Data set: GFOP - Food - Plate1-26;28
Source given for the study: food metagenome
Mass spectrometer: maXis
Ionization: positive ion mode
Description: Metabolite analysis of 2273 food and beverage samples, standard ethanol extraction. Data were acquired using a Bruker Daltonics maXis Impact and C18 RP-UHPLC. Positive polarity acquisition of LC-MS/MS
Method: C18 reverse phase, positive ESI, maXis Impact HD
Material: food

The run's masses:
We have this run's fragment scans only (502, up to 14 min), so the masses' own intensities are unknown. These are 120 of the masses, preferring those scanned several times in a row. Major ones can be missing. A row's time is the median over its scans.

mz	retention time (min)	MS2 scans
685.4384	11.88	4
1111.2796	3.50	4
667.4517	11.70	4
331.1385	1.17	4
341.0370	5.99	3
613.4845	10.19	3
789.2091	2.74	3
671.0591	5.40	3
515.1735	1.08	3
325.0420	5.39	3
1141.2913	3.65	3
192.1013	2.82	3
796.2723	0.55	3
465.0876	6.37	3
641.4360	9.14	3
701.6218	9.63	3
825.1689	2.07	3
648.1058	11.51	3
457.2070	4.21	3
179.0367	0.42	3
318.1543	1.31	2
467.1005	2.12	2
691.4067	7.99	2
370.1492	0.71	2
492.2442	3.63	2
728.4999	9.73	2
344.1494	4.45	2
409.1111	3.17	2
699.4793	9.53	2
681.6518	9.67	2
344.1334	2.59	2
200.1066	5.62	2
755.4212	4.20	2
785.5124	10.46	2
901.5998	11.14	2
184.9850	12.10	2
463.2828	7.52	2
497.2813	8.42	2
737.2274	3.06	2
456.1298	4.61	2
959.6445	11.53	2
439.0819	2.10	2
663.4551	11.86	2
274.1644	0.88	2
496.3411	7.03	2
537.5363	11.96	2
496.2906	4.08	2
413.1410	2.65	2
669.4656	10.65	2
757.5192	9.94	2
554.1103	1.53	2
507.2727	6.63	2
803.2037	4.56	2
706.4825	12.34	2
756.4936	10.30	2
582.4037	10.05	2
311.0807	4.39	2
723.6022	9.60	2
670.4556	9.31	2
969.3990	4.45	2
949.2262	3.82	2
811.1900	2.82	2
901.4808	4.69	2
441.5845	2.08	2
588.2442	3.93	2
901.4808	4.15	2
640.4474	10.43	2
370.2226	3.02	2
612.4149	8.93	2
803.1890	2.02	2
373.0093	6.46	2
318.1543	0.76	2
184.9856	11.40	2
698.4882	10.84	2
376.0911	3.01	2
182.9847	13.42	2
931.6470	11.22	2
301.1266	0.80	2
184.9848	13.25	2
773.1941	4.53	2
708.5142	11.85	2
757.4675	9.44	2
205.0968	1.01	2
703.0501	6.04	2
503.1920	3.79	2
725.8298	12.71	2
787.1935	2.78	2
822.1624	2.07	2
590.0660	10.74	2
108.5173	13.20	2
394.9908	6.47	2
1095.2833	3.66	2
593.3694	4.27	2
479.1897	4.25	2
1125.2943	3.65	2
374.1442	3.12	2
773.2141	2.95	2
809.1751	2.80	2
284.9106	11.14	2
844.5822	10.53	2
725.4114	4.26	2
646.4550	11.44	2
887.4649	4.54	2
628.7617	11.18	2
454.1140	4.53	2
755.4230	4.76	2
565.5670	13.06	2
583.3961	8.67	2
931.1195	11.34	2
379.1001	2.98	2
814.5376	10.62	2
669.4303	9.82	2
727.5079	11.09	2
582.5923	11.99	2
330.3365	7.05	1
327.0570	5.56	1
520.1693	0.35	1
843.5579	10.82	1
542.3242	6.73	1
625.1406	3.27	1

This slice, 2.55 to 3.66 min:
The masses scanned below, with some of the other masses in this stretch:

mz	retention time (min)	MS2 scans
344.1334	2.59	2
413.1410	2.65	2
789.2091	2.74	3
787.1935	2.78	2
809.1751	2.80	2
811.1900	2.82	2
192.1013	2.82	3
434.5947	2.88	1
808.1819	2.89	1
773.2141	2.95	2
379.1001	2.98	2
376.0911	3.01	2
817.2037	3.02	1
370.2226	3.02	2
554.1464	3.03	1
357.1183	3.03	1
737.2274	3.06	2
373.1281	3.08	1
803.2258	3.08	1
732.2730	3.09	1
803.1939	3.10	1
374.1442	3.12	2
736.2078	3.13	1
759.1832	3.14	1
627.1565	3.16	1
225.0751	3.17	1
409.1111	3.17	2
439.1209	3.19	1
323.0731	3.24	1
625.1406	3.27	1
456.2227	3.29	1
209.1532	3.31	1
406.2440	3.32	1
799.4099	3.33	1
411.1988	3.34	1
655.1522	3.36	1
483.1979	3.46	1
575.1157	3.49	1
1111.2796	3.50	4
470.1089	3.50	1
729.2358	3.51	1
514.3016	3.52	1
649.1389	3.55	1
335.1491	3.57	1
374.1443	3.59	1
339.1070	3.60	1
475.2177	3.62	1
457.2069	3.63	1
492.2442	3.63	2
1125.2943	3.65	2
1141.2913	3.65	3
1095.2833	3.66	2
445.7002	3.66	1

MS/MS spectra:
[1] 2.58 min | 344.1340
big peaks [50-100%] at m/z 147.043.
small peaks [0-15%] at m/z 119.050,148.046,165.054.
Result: [M+NH4]+ of C15H18O8; a weak lead is Coumaroyl Hexoside, O=C(C=Cc1ccc(O)cc1)OC1OC(CO)C(O)C(O)C1O or something close to it. Confidence 0.56. Likely class: Cinnamic acids and derivatives.
Assigned peaks: 165.054: C9H9O3+; 147.043: C9H7O2+

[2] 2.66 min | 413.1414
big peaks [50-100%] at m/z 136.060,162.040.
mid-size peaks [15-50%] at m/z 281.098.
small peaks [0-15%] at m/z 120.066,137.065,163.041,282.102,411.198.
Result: Putatively N6-Threonylcarbamoyladenosine (C15H20N6O8, [M+H]+): CC(O)C(NC(=O)Nc1ncnc2c1ncn2C1OC(CO)C(O)C1O)C(=O)O. Belongs to Nucleosides, nucleotides, and analogues / Purine nucleosides.
Assigned peaks: 281.098: C10H13N6O4+; 136.060: C4H10NO4+; 120.066: C4H10NO3+

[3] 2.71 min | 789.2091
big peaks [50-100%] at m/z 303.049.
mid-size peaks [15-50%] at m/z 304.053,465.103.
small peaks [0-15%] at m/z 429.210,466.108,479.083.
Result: The ion is C33H41O22+. Confidence 0.99. Likely class: Flavonoids.
Assigned peaks: 479.083: C21H19O13+; 465.103: C21H21O12+; 303.049: C15H11O7+

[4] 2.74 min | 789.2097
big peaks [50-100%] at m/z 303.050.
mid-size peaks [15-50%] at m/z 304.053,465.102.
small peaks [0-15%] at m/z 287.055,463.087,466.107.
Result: The ion is C33H41O22+. Confidence 0.99. Likely class: Flavonoids.
Assigned peaks: 465.102: C21H21O12+; 303.050: C15H11O7+; 287.055: C15H11O6+

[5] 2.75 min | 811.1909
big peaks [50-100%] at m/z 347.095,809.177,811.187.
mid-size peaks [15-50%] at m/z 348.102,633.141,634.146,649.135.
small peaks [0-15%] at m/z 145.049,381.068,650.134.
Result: Ion formula probably C33H40NaO22+. Confidence 0.55.
Candidates for C33H40O22 [M+Na]+, with the chance of each: O=c1c(OC2OC(CO)C(O)C(O)C2OC2OC(CO)C(O)C(O)C2O)c(-c2ccc(O)c(O)c2)oc2cc(OC3OC(CO)C(O)C(O)C3O)cc(O)c12 (13%); O=c1c(OC2OC(CO)C(OC3OC(CO)C(O)C(O)C3O)C(O)C2O)c(-c2ccc(O)c(O)c2)oc2cc(OC3OC(CO)C(O)C(O)C3O)cc(O)c12 (5%); CC1OC(Oc2c(-c3cc(O)c(O)c(O)c3)oc3cc(O)cc(O)c3c2=O)C(O)C(OC2OC(CO)C(OC3OC(CO)C(O)C(O)C3O)C(O)C2O)C1O (4%); CC1OC(Oc2c(-c3cc(O)c(O)c(O)c3)oc3cc(O)cc(O)c3c2=O)C(OC2OC(CO)C(O)C(OC3OC(CO)C(O)C(O)C3O)C2O)C(O)C1O (3%); none of these (75%)
Assigned peaks: 811.187: C33H40NaO22+ (precursor); 649.135: C27H30NaO17+; 145.049: C6H9O4+

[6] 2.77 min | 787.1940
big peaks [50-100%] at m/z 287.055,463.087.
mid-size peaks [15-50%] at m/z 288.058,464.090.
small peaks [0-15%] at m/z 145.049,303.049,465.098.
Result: Likely formula C33H38O22 ([M+H]+, ion C33H39O22+). Confidence 0.98. Likely class: Flavonoids.
Candidates for C33H38O22 [M+H]+, with the chance of each: Kaempferol 3-sophoroside 7-glucuronide, O=C(O)C1OC(Oc2cc(O)c3c(=O)c(OC4OC(CO)C(O)C(O)C4OC4OC(CO)C(O)C(O)C4O)c(-c4ccc(O)cc4)oc3c2)C(O)C(O)C1O (22%); none of these (78%)
Assigned peaks: 463.087: C21H19O12+; 303.049: C15H11O7+; 287.055: C15H11O6+

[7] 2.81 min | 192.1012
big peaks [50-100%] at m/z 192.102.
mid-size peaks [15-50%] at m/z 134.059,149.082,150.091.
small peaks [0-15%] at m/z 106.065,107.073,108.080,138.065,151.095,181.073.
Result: The ion is C11H14NO2+. Confidence 1.00. Likely class: Pyridines and derivatives.
Assigned peaks: 192.102: C11H14NO2+ (precursor); 150.091: C9H12NO+ loss of C2H2O; 149.082: C9H11NO+•; 134.059: C8H8NO+ loss of C3H6O; 108.080: C7H10N+ loss of C4H4O2; 107.073: C7H9N+•; 106.065: C7H8N+ loss of C4H6O2

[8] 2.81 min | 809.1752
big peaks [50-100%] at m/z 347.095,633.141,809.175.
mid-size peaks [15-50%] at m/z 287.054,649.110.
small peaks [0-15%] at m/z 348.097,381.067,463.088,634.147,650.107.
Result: Appears at about the same time as scan 6, and the two masses fit one molecule, C33H38O22, as [M+H]+ there and [M+Na]+ here. So this ion is probably C33H38NaO22+.
Assigned peaks: 809.175: C33H38NaO22+ (precursor); 633.141: C27H30NaO16+; 287.054: C15H11O6+

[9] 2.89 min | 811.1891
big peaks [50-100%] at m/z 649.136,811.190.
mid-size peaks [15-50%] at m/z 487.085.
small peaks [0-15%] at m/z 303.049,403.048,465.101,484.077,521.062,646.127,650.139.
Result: Likely formula C33H40O22 ([M+Na]+, ion C33H40NaO22+). Confidence 0.89. Likely class: Flavonoids.
Candidates for C33H40O22 [M+Na]+, with the chance of each: O=c1c(OC2OC(CO)C(O)C(O)C2O)c(-c2ccc(O)c(O)c2)oc2cc(OC3OC(COC4OC(CO)C(O)C(O)C4O)C(O)C(O)C3O)cc(O)c12 (6%); O=c1cc2oc(-c3cc(O)c(O)c(OC4OC(CO)C(O)C(O)C4O)c3)c(OC3OC(CO)C(O)C(O)C3O)cc-2c(OC2OC(CO)C(O)C(O)C2O)c1 (5%); none of these (89%)
Assigned peaks: 649.136: C27H30NaO17+; 521.062: C15H21O20+

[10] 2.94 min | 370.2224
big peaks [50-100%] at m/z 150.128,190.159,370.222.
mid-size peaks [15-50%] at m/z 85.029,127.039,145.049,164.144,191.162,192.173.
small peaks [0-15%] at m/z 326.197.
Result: Ion formula probably C19H32NO6+. Confidence 0.59.
Assigned peaks: 370.222: C19H32NO6+ (precursor); 326.197: C17H28NO5+ loss of C2H4O; 192.173: C13H22N+; 190.159: C13H20N+; 164.144: C11H18N+; 150.128: C10H16N+; 145.049: C6H9O4+; 127.039: C6H7O3+

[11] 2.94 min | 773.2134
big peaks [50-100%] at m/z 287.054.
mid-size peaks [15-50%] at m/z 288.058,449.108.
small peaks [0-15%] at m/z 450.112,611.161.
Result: The ion is C33H41O21+. Confidence 1.00. Likely class: Flavonoids.
Assigned peaks: 611.161: C27H31O16+; 449.108: C21H21O11+; 287.054: C15H11O6+

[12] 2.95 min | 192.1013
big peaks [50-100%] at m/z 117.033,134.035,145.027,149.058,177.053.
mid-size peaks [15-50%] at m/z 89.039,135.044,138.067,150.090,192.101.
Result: Ion formula probably C11H14NO2+. Confidence 0.82.
Assigned peaks: 192.101: C11H14NO2+ (precursor); 150.090: C9H12NO+ loss of C2H2O; 138.067: C8H10O2+•; 135.044: C8H7O2+ loss of C3H7N; 134.035: C8H6O2+•; 117.033: C8H5O+ loss of C3H9NO; 89.039: C7H5+

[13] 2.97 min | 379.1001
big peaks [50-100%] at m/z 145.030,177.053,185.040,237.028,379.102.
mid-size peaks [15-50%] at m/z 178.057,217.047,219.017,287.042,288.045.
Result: The ion is C16H20NaO9+.

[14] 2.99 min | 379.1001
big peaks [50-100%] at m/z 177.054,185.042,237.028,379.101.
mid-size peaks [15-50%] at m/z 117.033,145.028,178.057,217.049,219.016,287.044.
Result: [M+Na]+ of C16H20O9; a weak lead is Feruloyl Hexoside, COc1cc(C=CC(=O)OC2OC(CO)C(O)C(O)C2O)ccc1O or something close to it. Confidence 0.57. Likely class: Cinnamic acids and derivatives.
Assigned peaks: 379.101: C16H20NaO9+ (precursor); 217.049: C12H9O4+; 185.042: C6H10NaO5+; 177.054: C10H9O3+; 145.028: C9H5O2+; 117.033: C8H5O+

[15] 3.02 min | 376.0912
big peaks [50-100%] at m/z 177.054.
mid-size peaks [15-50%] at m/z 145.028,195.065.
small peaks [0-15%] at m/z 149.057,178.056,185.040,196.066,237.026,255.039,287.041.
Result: Tentative formulas, best first: C15H17F3N3O3S+, score 0.63. If right, neutral C15H16F3N3O3S, [M+H]+. Assuming C15H17F3N3O3S+: assigned ions: 237.026 C11H4F3N2O+, 195.065 C8H13F2OS+, 149.057 C7H8F3+, 145.028 C9H5O2+. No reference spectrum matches.

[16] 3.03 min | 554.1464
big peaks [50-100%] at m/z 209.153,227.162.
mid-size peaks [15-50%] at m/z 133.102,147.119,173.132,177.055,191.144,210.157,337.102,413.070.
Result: Low-mass fragments fit 173.132 C13H17+, 133.102 C10H13+. Formula: undetermined. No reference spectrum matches.

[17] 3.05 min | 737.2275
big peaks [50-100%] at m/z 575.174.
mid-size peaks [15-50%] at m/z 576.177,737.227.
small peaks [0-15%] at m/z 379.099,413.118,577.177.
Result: Likely formula C32H42O18 ([M+Na]+, ion C32H42NaO18+). Confidence 0.81.
Assigned peaks: 737.227: C32H42NaO18+ (precursor); 413.118: C20H22NaO8+

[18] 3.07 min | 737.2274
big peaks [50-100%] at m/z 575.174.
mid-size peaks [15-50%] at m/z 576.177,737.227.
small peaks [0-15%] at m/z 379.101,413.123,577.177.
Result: Likely formula C32H42O18 ([M+Na]+, ion C32H42NaO18+). Confidence 0.81.

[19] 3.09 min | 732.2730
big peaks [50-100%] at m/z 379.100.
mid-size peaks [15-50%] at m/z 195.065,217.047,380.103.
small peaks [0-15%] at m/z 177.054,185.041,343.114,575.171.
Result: Appears at about the same time as scan 17, and the two masses fit one molecule, C32H42O18, as [M+Na]+ there and [M+NH4]+ here. That would make the ion C32H46NO18+.
Assigned peaks: 379.100: C18H19O9+; 195.065: C10H11O4+; 177.054: C10H9O3+

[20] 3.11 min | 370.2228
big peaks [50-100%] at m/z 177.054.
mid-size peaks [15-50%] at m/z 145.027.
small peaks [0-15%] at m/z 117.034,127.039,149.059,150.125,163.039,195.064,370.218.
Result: Tentative formulas, best first: C19H32NO6+, score 0.55. Assuming C19H32NO6+: fragment formulas: 195.064 C10H11O4+, 177.054 C10H9O3+, 149.059 C9H9O2+, 145.027 C9H5O2+. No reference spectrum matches.

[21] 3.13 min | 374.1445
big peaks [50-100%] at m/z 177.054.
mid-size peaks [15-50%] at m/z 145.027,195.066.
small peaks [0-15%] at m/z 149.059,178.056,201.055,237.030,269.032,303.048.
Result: Likely formula C16H20O9 ([M+NH4]+, ion C16H24NO9+). Confidence 0.96. Likely class: Organooxygen compounds.
Candidates for C16H20O9 [M+NH4]+, with the chance of each: COc1cc(C=CC(=O)O)ccc1OC1OC(CO)C(O)C(O)C1O (58%); Feruloyl Hexoside, COc1cc(C=CC(=O)OC2OC(CO)C(O)C(O)C2O)ccc1O (12%); none of these (30%)
Assigned peaks: 195.066: C10H11O4+; 177.054: C10H9O3+; 149.059: C9H9O2+; 145.027: C9H5O2+

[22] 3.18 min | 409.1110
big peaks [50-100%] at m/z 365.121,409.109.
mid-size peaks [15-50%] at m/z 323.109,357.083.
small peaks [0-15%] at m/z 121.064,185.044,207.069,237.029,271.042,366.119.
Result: Precursor loses CO2 to 365.121, C3H2O3 to 323.109. Formula: undetermined. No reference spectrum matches.

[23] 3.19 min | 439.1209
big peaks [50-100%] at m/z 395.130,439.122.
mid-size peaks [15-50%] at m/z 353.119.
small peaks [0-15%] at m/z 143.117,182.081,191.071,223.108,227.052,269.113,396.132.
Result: Likely formula C18H24O11 ([M+Na]+, ion C18H24NaO11+). Confidence 0.91.
Assigned peaks: 439.122: C18H24NaO11+ (precursor); 395.130: C17H24NaO9+ loss of CO2; 353.119: C15H22NaO8+ loss of C3H2O3; 269.113: C15H18NaO3+; 227.052: C8H12NaO6+; 223.108: C14H16NaO+

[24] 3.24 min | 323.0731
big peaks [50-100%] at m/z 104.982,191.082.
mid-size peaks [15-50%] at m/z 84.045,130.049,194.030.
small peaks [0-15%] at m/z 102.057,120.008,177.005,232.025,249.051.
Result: [M+H]+ of C11H18N2O5S2, probably gamma-glutamyl-S-allylmercaptocysteine, C=CCSSCC(NC(=O)CCC(N)C(=O)O)C(=O)O. Confidence 0.74. Likely class: Carboxylic acids and derivatives.
Candidates for C11H18N2O5S2 [M+H]+, with the chance of each: gamma-glutamyl-S-allylmercaptocysteine, C=CCSSCC(NC(=O)CCC(N)C(=O)O)C(=O)O (74%); none of these (26%)
Assigned peaks: 232.025: C8H10NO5S+ loss of C3H9NS; 194.030: C6H12NO2S2+; 191.082: C10H11N2O2+; 130.049: C5H8NO3+; 84.045: C4H6NO+

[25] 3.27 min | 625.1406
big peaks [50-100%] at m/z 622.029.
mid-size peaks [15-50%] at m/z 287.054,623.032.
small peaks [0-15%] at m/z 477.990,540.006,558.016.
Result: Ion formula probably C27H29O17+. This scan alone may not settle the call. Much of the strong signal is not assigned to this ion.

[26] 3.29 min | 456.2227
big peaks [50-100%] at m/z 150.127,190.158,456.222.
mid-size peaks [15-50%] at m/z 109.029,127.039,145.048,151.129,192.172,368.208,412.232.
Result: Precursor loses CO2 to 412.232. Low-mass fragments fit 150.127 C10H16N+, 127.039 C6H7O3+, 109.029 C6H5O2+. Formula: undetermined. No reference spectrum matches.

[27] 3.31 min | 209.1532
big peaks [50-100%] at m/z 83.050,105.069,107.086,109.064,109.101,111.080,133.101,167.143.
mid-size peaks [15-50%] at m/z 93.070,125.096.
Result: Likely formula C13H20O2 ([M+H]+, ion C13H21O2+). Confidence 0.83.
Assigned peaks: 167.143: C11H19O+ loss of C2H2O; 133.101: C10H13+ loss of C3H8O2; 125.096: C8H13O+ loss of C5H8O; 111.080: C7H11O+ loss of C6H10O; 109.101: C8H13+; 109.064: C7H9O+; 107.086: C8H11+; 105.069: C8H9+; 93.070: C7H9+; 83.050: C5H7O+

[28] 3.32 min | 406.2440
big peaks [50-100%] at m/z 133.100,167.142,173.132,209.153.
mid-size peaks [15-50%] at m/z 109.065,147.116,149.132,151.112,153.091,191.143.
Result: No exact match. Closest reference: a known compound, CC(O)C=CC1C(C)C(OC2OC(CO)C(O)C(O)C2O)C(O)CC1(C)C ([M+NH4]+ 408.2592), shifted by -2.0157 (-H2). Formula C19H32O8, [M+NH4]+. Treat the relationship as a lead only.
Assigned peaks: 209.153: C13H21O2+; 191.143: C13H19O+; 173.132: C13H17+; 167.142: C11H19O+; 151.112: C10H15O+; 149.132: C11H17+; 147.116: C11H15+; 133.100: C10H13+; 109.065: C7H9O+

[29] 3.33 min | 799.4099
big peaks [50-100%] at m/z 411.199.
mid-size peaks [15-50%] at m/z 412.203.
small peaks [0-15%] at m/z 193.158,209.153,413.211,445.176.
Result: Comes out with scan 28, and the two masses fit one molecule, C19H32O8, as [M+NH4]+ there and [2M+Na]+ here. That would make the ion C38H64NaO16+.
Assigned peaks: 209.153: C13H21O2+

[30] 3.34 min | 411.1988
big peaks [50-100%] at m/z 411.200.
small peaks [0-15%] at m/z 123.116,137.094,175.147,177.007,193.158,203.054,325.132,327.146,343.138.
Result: Comes out with scan 28, and the two masses fit one molecule, C19H32O8, as [M+NH4]+ there and [M+Na]+ here. That would make the ion C19H32NaO8+.

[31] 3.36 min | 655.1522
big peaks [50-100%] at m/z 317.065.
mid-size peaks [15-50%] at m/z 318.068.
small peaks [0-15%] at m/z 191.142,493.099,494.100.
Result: Level 3: related to the [M+H]+ ion of Isorhamnetin-3,7-di-O-glucoside, COc1cc(-c2oc3cc(OC4OC(CO)C(O)C(O)C4O)cc(O)c3c(=O)c2OC2OC(CO)C(O)C(O)C2O)ccc1O, with +O -H2 (+13.9793 Da). Likely C28H30O18, observed as [M+H]+. Most simply CH2 oxidized to a carbonyl, position undetermined.
Assigned peaks: 493.099: C22H21O13+; 317.065: C16H13O7+

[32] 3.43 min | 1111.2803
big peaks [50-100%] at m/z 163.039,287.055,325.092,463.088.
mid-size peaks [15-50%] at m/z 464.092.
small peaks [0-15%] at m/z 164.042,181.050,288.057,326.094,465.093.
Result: The ion is C48H55O30+. Confidence 0.97. Likely class: Flavonoids.
Assigned peaks: 463.088: C21H19O12+; 325.092: C15H17O8+; 287.055: C15H11O6+; 181.050: C9H9O4+; 163.039: C9H7O3+

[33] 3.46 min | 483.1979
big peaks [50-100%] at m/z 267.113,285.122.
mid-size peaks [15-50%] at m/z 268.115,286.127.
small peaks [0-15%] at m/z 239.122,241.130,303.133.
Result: Likely formula C22H30N2O10 ([M+H]+, ion C22H31N2O10+).

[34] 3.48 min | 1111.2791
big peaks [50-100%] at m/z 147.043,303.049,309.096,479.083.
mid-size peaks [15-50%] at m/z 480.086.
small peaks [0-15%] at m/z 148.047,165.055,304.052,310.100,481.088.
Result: The ion is C48H55O30+. Confidence 0.95. Likely class: Flavonoids. This scan alone may not settle the call.
Assigned peaks: 309.096: C15H17O7+; 303.049: C15H11O7+; 165.055: C9H9O3+; 147.043: C9H7O2+

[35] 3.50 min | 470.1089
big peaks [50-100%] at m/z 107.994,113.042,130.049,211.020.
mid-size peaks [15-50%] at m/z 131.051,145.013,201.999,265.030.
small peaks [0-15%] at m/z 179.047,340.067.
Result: Low-mass fragments fit 130.049 C5H8NO3+. Formula: undetermined. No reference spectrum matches.

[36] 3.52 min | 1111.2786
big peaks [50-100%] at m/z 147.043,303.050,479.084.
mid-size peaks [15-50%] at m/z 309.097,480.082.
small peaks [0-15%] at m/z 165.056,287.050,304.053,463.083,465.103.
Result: The ion is C48H55O30+. Confidence 0.95. Likely class: Flavonoids. This scan alone may not settle the call.
Assigned peaks: 480.082: C28H16O8+•; 465.103: C21H21O12+; 463.083: C21H19O12+; 309.097: C15H17O7+; 303.050: C15H11O7+

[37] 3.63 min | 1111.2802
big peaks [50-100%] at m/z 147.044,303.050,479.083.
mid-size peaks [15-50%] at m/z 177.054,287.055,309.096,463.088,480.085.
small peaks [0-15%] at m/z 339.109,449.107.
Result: The ion is C48H55O30+. Confidence 0.95. Likely class: Flavonoids. This scan alone may not settle the call.
Assigned peaks: 463.088: C21H19O12+; 449.107: C21H21O11+; 339.109: C16H19O8+; 309.096: C15H17O7+; 303.050: C15H11O7+; 287.055: C15H11O6+; 177.054: C10H9O3+; 147.044: C9H7O2+

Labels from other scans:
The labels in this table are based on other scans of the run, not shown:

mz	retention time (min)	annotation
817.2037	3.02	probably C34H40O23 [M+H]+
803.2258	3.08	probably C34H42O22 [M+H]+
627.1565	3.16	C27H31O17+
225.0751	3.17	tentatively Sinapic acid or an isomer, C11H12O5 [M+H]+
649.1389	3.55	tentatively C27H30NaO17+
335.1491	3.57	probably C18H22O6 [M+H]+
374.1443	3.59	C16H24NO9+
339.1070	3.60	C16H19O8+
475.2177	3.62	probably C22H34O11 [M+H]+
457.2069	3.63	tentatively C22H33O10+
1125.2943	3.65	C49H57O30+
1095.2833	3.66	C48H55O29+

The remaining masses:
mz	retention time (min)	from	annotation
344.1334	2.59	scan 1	tentatively Coumaroyl Hexoside or an isomer, C15H18O8 [M+NH4]+
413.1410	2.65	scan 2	putatively N6-Threonylcarbamoyladenosine, C15H20N6O8 [M+H]+
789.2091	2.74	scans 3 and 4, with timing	probably [M+H]+ of the molecule that gives 811.1900 (C33H40O22)
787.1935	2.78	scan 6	probably C33H38O22 [M+H]+
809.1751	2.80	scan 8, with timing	probably [M+Na]+ of the molecule that gives 787.1935 (C33H38O22)
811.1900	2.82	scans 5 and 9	probably C33H40O22 [M+Na]+
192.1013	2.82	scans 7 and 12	C11H14NO2+
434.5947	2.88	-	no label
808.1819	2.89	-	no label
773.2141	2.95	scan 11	C33H41O21+
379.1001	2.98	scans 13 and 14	tentatively Feruloyl Hexoside or an isomer, C16H20O9 [M+Na]+
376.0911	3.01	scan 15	no label
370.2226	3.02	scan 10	tentatively C19H32NO6+
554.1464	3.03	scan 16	no label
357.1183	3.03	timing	probably [M+H]+ of the molecule that gives 379.1001 (tentatively Feruloyl Hexoside or an isomer)
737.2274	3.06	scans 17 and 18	probably C32H42O18 [M+Na]+
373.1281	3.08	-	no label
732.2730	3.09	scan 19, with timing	probably [M+NH4]+ of the molecule that gives 737.2274 (C32H42O18)
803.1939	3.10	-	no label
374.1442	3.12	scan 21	probably C16H20O9 [M+NH4]+
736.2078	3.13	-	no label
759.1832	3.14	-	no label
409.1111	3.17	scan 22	no label
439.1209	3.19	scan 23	probably C18H24O11 [M+Na]+
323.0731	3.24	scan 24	likely gamma-glutamyl-S-allylmercaptocysteine, C11H18N2O5S2 [M+H]+
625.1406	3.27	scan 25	tentatively C27H29O17+ (the spectrum may be mixed)
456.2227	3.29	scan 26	no label
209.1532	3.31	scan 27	probably C13H20O2 [M+H]+
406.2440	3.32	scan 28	probably C19H32O8 [M+NH4]+
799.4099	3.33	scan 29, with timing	probably [2M+Na]+ of the molecule that gives 406.2440 (C19H32O8)
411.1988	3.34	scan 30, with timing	probably [M+Na]+ of the molecule that gives 406.2440 (C19H32O8)
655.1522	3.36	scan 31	probably C28H30O18 [M+H]+
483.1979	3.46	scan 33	probably C22H30N2O10 [M+H]+
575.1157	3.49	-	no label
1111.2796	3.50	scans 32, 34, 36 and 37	C48H55O30+
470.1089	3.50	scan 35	no label
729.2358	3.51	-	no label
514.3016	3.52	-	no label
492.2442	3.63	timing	probably [M+NH4]+ of the molecule that gives 475.2177 (C22H34O11)
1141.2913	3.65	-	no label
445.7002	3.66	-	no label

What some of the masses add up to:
- At 2.78 min, 2 masses probably come from one molecule, C33H38O22: 787.1935 [M+H]+ and 809.1751 [M+Na]+.
- At 2.82 min, 2 masses probably come from one molecule, C33H40O22: 811.1900 [M+Na]+ and 789.2091 [M+H]+.
- At 2.98 min, 2 masses probably come from one molecule, tentatively Feruloyl Hexoside or an isomer (C16H20O9): 379.1001 [M+Na]+ and 357.1183 [M+H]+.
- At 3.06 min, 2 masses probably come from one molecule, C32H42O18: 737.2274 [M+Na]+ and 732.2730 [M+NH4]+.
- At 3.32 min, 3 masses probably come from one molecule, C19H32O8: 406.2440 [M+NH4]+, 411.1988 [M+Na]+ and 799.4099 [2M+Na]+.
- At 3.62 min, 2 masses probably come from one molecule, C22H34O11: 475.2177 [M+H]+ and 492.2442 [M+NH4]+.